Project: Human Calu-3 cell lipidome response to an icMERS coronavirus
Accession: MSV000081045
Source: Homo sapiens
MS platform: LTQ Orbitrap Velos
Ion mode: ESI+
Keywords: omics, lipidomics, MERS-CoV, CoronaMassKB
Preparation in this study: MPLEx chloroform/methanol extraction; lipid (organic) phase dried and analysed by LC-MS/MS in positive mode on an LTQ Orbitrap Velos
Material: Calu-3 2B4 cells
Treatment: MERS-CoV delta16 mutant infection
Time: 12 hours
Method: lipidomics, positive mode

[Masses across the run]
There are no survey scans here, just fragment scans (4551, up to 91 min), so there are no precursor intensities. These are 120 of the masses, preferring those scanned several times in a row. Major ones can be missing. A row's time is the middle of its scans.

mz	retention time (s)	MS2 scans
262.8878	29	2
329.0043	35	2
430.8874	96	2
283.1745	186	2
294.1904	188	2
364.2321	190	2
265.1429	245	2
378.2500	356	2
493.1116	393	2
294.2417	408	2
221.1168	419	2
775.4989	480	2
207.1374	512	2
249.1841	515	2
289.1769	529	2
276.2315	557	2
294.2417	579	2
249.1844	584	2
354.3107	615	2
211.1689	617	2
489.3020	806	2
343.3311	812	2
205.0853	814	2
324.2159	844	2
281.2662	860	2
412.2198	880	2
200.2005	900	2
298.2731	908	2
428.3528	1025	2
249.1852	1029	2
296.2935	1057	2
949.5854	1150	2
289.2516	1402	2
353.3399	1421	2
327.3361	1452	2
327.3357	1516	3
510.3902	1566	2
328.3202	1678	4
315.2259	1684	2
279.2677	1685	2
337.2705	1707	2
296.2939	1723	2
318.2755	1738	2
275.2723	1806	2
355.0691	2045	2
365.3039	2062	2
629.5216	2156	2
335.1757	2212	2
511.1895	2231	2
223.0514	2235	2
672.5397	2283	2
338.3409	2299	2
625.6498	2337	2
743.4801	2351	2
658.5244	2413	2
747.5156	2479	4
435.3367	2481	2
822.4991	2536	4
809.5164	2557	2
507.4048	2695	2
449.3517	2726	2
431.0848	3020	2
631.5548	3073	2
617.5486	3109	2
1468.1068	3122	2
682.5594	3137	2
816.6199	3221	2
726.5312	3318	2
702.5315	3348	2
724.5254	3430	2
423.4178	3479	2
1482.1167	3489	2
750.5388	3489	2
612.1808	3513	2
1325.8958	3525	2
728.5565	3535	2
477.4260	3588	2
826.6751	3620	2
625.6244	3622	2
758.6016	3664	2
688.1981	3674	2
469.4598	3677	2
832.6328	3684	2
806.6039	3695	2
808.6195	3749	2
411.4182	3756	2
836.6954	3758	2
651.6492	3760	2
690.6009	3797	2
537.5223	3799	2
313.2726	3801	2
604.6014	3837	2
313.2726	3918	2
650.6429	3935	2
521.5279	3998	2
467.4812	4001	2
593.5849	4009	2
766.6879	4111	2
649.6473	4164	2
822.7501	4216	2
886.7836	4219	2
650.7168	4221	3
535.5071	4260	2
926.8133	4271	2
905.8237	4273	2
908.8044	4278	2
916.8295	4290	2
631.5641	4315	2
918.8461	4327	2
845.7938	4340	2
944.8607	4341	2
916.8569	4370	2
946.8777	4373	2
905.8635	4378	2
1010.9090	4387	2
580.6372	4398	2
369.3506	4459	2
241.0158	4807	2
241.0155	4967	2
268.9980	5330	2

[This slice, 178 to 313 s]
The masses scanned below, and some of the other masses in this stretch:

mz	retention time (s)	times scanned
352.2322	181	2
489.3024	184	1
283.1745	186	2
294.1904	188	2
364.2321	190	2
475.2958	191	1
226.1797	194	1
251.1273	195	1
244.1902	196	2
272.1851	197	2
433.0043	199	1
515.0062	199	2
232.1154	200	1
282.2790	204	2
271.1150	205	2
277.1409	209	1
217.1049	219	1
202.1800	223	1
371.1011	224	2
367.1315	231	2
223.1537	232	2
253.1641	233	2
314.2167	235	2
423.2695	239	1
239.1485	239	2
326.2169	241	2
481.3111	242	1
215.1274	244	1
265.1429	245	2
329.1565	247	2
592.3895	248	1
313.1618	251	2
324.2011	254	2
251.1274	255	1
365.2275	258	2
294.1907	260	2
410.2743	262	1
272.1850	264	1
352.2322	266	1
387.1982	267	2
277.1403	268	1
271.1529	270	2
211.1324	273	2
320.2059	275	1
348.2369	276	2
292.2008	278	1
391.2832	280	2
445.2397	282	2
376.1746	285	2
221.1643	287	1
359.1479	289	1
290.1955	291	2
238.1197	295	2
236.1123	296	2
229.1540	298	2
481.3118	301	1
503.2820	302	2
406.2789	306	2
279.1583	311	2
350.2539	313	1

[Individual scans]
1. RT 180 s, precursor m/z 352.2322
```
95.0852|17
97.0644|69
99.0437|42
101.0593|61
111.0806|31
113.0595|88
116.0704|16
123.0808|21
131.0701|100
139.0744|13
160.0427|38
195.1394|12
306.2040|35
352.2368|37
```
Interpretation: Ion C16H34NO7+, likely [M+NH4]+ of C16H30O7; structure open. Confidence 0.84.
Fragment ions:
  m/z 139.0744 C8H11O2+
  m/z 131.0701 C6H11O3+
  m/z 123.0808 C8H11O+
  m/z 113.0595 C6H9O2+
  m/z 111.0806 C7H11O+
  m/z 101.0593 C5H9O2+
  m/z 99.0437 C5H7O2+
  m/z 97.0644 C6H9O+
  m/z 95.0852 C7H11+

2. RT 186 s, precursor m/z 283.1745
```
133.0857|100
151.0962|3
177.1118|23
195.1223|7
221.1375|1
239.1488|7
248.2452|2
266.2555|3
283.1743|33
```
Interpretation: C12H26O7, seen as [M+H]+; assigned to Hexaethylene glycol, OCCOCCOCCOCCOCCOCCO. Confidence 0.96. Likely class: Organooxygen compounds.
Fragment ions:
  m/z 283.1743 C12H27O7+ (precursor)
  m/z 239.1488 C10H23O6+
  m/z 195.1223 C8H19O5+
  m/z 177.1118 C8H17O4+
  m/z 133.0857 C6H13O3+
Chance of each structure for C12H26O7 [M+H]+:
  Hexaethylene glycol, OCCOCCOCCOCCOCCOCCO (0.96)
  something else (0.04)

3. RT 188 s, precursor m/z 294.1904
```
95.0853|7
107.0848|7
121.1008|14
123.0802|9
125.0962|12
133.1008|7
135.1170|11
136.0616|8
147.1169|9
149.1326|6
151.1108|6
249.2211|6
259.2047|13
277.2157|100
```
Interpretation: Ion formula probably C13H28NO6+. A better scan would help confirm this. Some main peaks are unassigned, so the spectrum may be mixed.

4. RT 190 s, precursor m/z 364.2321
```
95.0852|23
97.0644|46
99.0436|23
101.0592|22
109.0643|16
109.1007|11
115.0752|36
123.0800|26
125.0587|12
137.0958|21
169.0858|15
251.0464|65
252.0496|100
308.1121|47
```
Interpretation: Ion formula probably C17H34NO7+. Confidence 0.56.
Fragment ions:
  m/z 169.0858 C9H13O3+
  m/z 137.0958 C9H13O+
  m/z 125.0587 C7H9O2+
  m/z 123.0800 C8H11O+
  m/z 115.0752 C6H11O2+
  m/z 109.1007 C8H13+
  m/z 109.0643 C7H9O+
  m/z 101.0592 C5H9O2+
  m/z 99.0436 C5H7O2+
  m/z 97.0644 C6H9O+
  m/z 95.0852 C7H11+

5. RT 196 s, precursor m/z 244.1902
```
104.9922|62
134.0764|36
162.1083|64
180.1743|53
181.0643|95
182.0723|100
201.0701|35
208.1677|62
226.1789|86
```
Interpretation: Ion formula C13H26NO3+; adduct and structure open.

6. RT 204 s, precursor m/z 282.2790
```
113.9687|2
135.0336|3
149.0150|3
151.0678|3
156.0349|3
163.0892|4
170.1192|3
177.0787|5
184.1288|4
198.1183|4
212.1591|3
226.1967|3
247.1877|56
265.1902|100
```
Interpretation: Ion formula C18H36NO+; adduct and structure open. A better scan would help confirm this. Some main peaks are unassigned, so the spectrum may be mixed.

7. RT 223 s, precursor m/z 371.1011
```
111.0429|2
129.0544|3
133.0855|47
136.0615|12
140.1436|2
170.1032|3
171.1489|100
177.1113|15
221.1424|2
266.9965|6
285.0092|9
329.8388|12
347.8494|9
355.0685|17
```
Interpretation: Reads as siloxane background ion. A better scan would help confirm this. Confidence 0.93.

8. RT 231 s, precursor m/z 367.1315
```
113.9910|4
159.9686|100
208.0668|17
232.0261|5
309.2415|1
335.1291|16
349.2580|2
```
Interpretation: [M+H]+ of C17H22N2O5S; best candidate, uncertain: COC(=O)C(NC(=O)Cc1ccccc1)C1NC(C(=O)O)C(C)(C)S1. A better scan would help confirm this. Confidence 0.67.
Fragment ions:
  m/z 232.0261 C8H10NO5S+
  m/z 208.0668 C10H12N2OS+•
  m/z 159.9686 C4H2NO4S+
Chance of each structure for C17H22N2O5S [M+H]+:
  COC(=O)C(NC(=O)Cc1ccccc1)C1NC(C(=O)O)C(C)(C)S1 (0.67)
  something else (0.33)

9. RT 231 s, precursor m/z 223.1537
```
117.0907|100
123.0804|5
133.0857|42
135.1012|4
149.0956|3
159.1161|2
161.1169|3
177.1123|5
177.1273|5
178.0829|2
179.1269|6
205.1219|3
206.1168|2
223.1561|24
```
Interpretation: [M+H]+ of C10H22O5; best candidate, uncertain: 3,6,9,12-Tetraoxatetradecan-1-ol, CCOCCOCCOCCOCCO. Confidence 0.68. Likely class: Organooxygen compounds.
Fragment ions:
  m/z 223.1561 C10H23O5+ (precursor)
  m/z 179.1269 C8H19O4+
  m/z 177.1123 C8H17O4+
  m/z 133.0857 C6H13O3+
  m/z 123.0804 C8H11O+
  m/z 117.0907 C6H13O2+
Chance of each structure for C10H22O5 [M+H]+:
  3,6,9,12-Tetraoxatetradecan-1-ol, CCOCCOCCOCCOCCO (0.68)
  something else (0.32)

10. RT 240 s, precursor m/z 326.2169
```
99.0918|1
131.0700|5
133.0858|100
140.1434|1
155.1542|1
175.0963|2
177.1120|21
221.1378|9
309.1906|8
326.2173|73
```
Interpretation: Ion C14H32NO7+, likely [M+NH4]+ of C14H28O7; structure open. Confidence 0.95.
Fragment ions:
  m/z 326.2173 C14H32NO7+ (precursor)
  m/z 309.1906 C14H29O7+
  m/z 221.1378 C10H21O5+
  m/z 177.1120 C8H17O4+
  m/z 133.0858 C6H13O3+
  m/z 131.0700 C6H11O3+
Chance of each structure:
  21-Crown-7, C1COCCOCCOCCOCCOCCOCCO1 as [M+NH4]+ (0.50)
  C=COCCOCCOCCOCCOCCOCCO as [M+NH4]+ (0.14)
  2-methyl-1,3,6,9,12,15,18-heptaoxacycloicosane, CC1OCCOCCOCCOCCOCCOCCO1 as [M+NH4]+ (0.05)
  NCCOCCOCCOCCOCCOCCOCCO as [M+H]+ (0.04)
  something else (0.27)

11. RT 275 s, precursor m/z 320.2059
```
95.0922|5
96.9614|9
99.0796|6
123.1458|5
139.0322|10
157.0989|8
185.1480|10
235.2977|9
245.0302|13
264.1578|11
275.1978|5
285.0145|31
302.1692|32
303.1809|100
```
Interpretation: Ion formula probably C15H30NO6+. A better scan would help confirm this.

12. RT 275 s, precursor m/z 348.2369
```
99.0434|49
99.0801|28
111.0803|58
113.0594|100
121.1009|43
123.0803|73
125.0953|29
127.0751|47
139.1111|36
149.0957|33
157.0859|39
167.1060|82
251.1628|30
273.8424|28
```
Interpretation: Ion formula probably C17H34NO6+. Confidence 0.78.
Fragment ions:
  m/z 251.1628 C15H23O3+
  m/z 167.1060 C10H15O2+
  m/z 157.0859 C8H13O3+
  m/z 149.0957 C10H13O+
  m/z 139.1111 C9H15O+
  m/z 127.0751 C7H11O2+
  m/z 125.0953 C8H13O+
  m/z 123.0803 C8H11O+
  m/z 121.1009 C9H13+
  m/z 113.0594 C6H9O2+
  m/z 111.0803 C7H11O+
  m/z 99.0801 C6H11O+
  m/z 99.0434 C5H7O2+

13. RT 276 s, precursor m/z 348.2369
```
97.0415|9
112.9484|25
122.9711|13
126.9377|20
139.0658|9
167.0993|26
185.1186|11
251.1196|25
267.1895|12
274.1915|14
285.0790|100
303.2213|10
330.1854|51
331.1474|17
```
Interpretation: Ion formula probably C17H34NO6+. A better scan would help confirm this. Some main peaks are unassigned, so the spectrum may be mixed.

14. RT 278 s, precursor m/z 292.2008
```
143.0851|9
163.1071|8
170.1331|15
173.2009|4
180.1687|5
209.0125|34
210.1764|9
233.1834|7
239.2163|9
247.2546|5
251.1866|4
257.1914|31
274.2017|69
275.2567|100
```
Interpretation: Ion formula probably C16H26N3O2+. A better scan would help confirm this.

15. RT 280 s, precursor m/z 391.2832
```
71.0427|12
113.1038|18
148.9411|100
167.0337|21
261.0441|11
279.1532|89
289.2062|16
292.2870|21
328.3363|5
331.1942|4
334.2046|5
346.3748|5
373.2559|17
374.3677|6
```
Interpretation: Ion C24H39O4+, likely [M+H]+ of C24H38O4; structure open. Some main peaks are unassigned, so the spectrum may be mixed.

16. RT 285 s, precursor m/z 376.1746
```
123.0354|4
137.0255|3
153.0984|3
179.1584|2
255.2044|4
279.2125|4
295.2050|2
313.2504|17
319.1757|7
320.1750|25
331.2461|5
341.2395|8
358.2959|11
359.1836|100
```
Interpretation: Ion formula probably C20H26NO6+. A better scan would help confirm this. Some main peaks are unassigned, so the spectrum may be mixed.

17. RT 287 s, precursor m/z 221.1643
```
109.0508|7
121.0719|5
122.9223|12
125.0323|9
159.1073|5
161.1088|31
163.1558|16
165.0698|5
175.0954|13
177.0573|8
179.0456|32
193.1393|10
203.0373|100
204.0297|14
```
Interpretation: Ion formula probably C13H21N2O+. A better scan would help confirm this. Some main peaks are unassigned, so the spectrum may be mixed.

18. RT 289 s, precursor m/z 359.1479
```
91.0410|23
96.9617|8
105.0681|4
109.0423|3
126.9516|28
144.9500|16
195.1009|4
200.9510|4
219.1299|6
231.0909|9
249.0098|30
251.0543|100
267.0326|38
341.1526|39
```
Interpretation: Ion formula probably C20H23O6+. Some main peaks are unassigned, so the spectrum may be mixed.

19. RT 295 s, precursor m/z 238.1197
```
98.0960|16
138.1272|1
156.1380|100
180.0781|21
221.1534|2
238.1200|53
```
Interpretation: Small ions: 156.1380 C9H18NO+, 98.0960 C6H12N+. Ranked ion formulas (unconfirmed): C9H21NO4P+ 0.37.

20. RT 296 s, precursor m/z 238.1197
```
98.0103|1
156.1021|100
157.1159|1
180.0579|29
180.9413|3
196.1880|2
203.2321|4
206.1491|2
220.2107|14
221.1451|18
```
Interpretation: Small ions: 156.1021 C8H14NO2+. Ranked ion formulas (unconfirmed): C9H21NO4P+ 0.12.

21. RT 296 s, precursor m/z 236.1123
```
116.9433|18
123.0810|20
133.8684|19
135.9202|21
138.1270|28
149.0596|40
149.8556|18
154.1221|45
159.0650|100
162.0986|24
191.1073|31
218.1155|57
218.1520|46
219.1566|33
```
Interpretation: [M+NH4]+ of C9H14O6, probably triacetin, CC(=O)OCC(COC(C)=O)OC(C)=O.

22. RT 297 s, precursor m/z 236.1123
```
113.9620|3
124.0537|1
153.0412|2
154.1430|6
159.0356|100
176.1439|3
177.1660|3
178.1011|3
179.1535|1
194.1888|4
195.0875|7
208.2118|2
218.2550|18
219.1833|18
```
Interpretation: Ion formula probably C9H18NO6+. A better scan would help confirm this. Some main peaks are unassigned, so the spectrum may be mixed.

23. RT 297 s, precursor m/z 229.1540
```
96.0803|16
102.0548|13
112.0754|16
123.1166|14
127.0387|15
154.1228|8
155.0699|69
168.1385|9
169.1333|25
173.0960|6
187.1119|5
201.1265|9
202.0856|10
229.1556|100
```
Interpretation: Ion formula C11H21N2O3+; adduct and structure open. A better scan would help confirm this. Confidence 0.91.
Fragment ions:
  m/z 229.1556 C11H21N2O3+ (precursor)
  m/z 169.1333 C9H17N2O+
  m/z 168.1385 C10H18NO+
  m/z 155.0699 C8H11O3+
  m/z 154.1228 C9H16NO+
  m/z 127.0387 C6H7O3+
  m/z 123.1166 C9H15+
  m/z 112.0754 C6H10NO+
  m/z 102.0548 C4H8NO2+
  m/z 96.0803 C6H10N+

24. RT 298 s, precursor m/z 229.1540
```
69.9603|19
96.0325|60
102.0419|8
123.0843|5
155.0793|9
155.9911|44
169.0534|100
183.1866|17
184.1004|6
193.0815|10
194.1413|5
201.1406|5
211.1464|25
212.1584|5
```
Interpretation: Ion formula C11H21N2O3+; adduct and structure open. A better scan would help confirm this. Some main peaks are unassigned, so the spectrum may be mixed.

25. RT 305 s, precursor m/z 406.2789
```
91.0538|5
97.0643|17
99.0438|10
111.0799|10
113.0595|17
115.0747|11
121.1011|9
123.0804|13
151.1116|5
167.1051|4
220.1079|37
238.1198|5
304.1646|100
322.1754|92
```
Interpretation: Small ions: 123.0804 C8H11O+, 121.1011 C9H13+, 113.0595 C6H9O2+, 99.0438 C5H7O2+, 97.0643 C6H9O+.

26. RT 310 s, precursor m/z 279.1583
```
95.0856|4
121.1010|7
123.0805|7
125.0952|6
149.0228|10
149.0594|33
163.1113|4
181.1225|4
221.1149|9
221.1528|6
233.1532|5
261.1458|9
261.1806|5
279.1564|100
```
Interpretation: Ion formula C16H23O4+; adduct and structure open. Confidence 0.99.
Fragment ions:
  m/z 279.1564 C16H23O4+ (precursor)
  m/z 233.1532 C15H21O2+
  m/z 221.1528 C14H21O2+
  m/z 181.1225 C11H17O2+
  m/z 163.1113 C11H15O+
  m/z 149.0594 C9H9O2+
  m/z 149.0228 C8H5O3+
  m/z 125.0952 C8H13O+
  m/z 123.0805 C8H11O+
  m/z 121.1010 C9H13+
  m/z 95.0856 C7H11+

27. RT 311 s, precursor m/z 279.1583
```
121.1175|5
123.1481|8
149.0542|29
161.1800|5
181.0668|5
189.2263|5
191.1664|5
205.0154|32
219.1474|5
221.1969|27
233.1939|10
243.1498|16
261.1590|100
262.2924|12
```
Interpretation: Ion formula C16H23O4+; adduct and structure open. A better scan would help confirm this. Some main peaks are unassigned, so the spectrum may be mixed.

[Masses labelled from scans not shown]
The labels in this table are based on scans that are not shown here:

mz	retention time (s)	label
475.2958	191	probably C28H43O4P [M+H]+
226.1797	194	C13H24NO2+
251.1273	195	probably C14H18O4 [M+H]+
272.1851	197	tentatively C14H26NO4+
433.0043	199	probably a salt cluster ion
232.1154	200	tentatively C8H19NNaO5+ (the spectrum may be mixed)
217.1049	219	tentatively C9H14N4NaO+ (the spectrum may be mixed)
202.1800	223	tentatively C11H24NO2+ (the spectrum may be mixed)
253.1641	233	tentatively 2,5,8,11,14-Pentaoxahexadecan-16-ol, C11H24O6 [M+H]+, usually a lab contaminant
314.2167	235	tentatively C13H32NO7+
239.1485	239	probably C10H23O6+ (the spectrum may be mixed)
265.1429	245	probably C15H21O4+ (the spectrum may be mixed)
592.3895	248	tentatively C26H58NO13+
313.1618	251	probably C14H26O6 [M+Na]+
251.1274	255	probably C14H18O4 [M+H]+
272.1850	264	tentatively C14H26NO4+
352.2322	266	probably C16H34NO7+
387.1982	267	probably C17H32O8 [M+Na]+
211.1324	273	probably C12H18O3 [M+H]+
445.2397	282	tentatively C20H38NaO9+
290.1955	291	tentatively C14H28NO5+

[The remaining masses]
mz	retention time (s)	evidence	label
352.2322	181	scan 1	probably C16H30O7 [M+NH4]+
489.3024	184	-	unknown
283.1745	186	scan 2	Hexaethylene glycol, C12H26O7 [M+H]+, usually a lab contaminant
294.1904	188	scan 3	tentatively C13H28NO6+ (the spectrum may be mixed)
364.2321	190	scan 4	tentatively C17H34NO7+
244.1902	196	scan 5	probably C13H26NO3+
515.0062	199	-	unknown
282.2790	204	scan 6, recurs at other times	probably C18H36NO+ (the spectrum may be mixed) (perhaps background, or a peak's tail)
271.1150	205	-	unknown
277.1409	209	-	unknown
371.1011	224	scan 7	probably a siloxane background ion
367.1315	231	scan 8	tentatively COC(=O)C(NC(=O)Cc1ccccc1)C1NC(C(=O)O)C(C)(C)S1, C17H22N2O5S [M+H]+
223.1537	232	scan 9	tentatively 3,6,9,12-Tetraoxatetradecan-1-ol, C10H22O5 [M+H]+, usually a lab contaminant
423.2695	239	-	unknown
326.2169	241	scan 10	probably C14H28O7 [M+NH4]+
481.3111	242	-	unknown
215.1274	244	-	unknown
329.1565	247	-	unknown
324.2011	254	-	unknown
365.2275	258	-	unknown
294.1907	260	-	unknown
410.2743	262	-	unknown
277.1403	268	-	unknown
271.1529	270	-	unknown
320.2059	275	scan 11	tentatively C15H30NO6+
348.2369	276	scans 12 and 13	tentatively C17H34NO6+
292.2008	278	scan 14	tentatively C16H26N3O2+
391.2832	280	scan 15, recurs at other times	probably C24H38O4 [M+H]+ (the spectrum may be mixed) (perhaps background, or a peak's tail)
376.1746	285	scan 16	tentatively C20H26NO6+ (the spectrum may be mixed)
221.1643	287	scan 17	tentatively C13H21N2O+ (the spectrum may be mixed)
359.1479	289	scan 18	tentatively C20H23O6+ (the spectrum may be mixed)
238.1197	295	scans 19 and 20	unknown
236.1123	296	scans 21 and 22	likely triacetin, C9H14O6 [M+NH4]+
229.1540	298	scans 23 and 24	probably C11H21N2O3+
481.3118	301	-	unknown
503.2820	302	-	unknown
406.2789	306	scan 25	unknown
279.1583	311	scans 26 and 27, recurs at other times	C16H23O4+ (perhaps background, or a peak's tail)
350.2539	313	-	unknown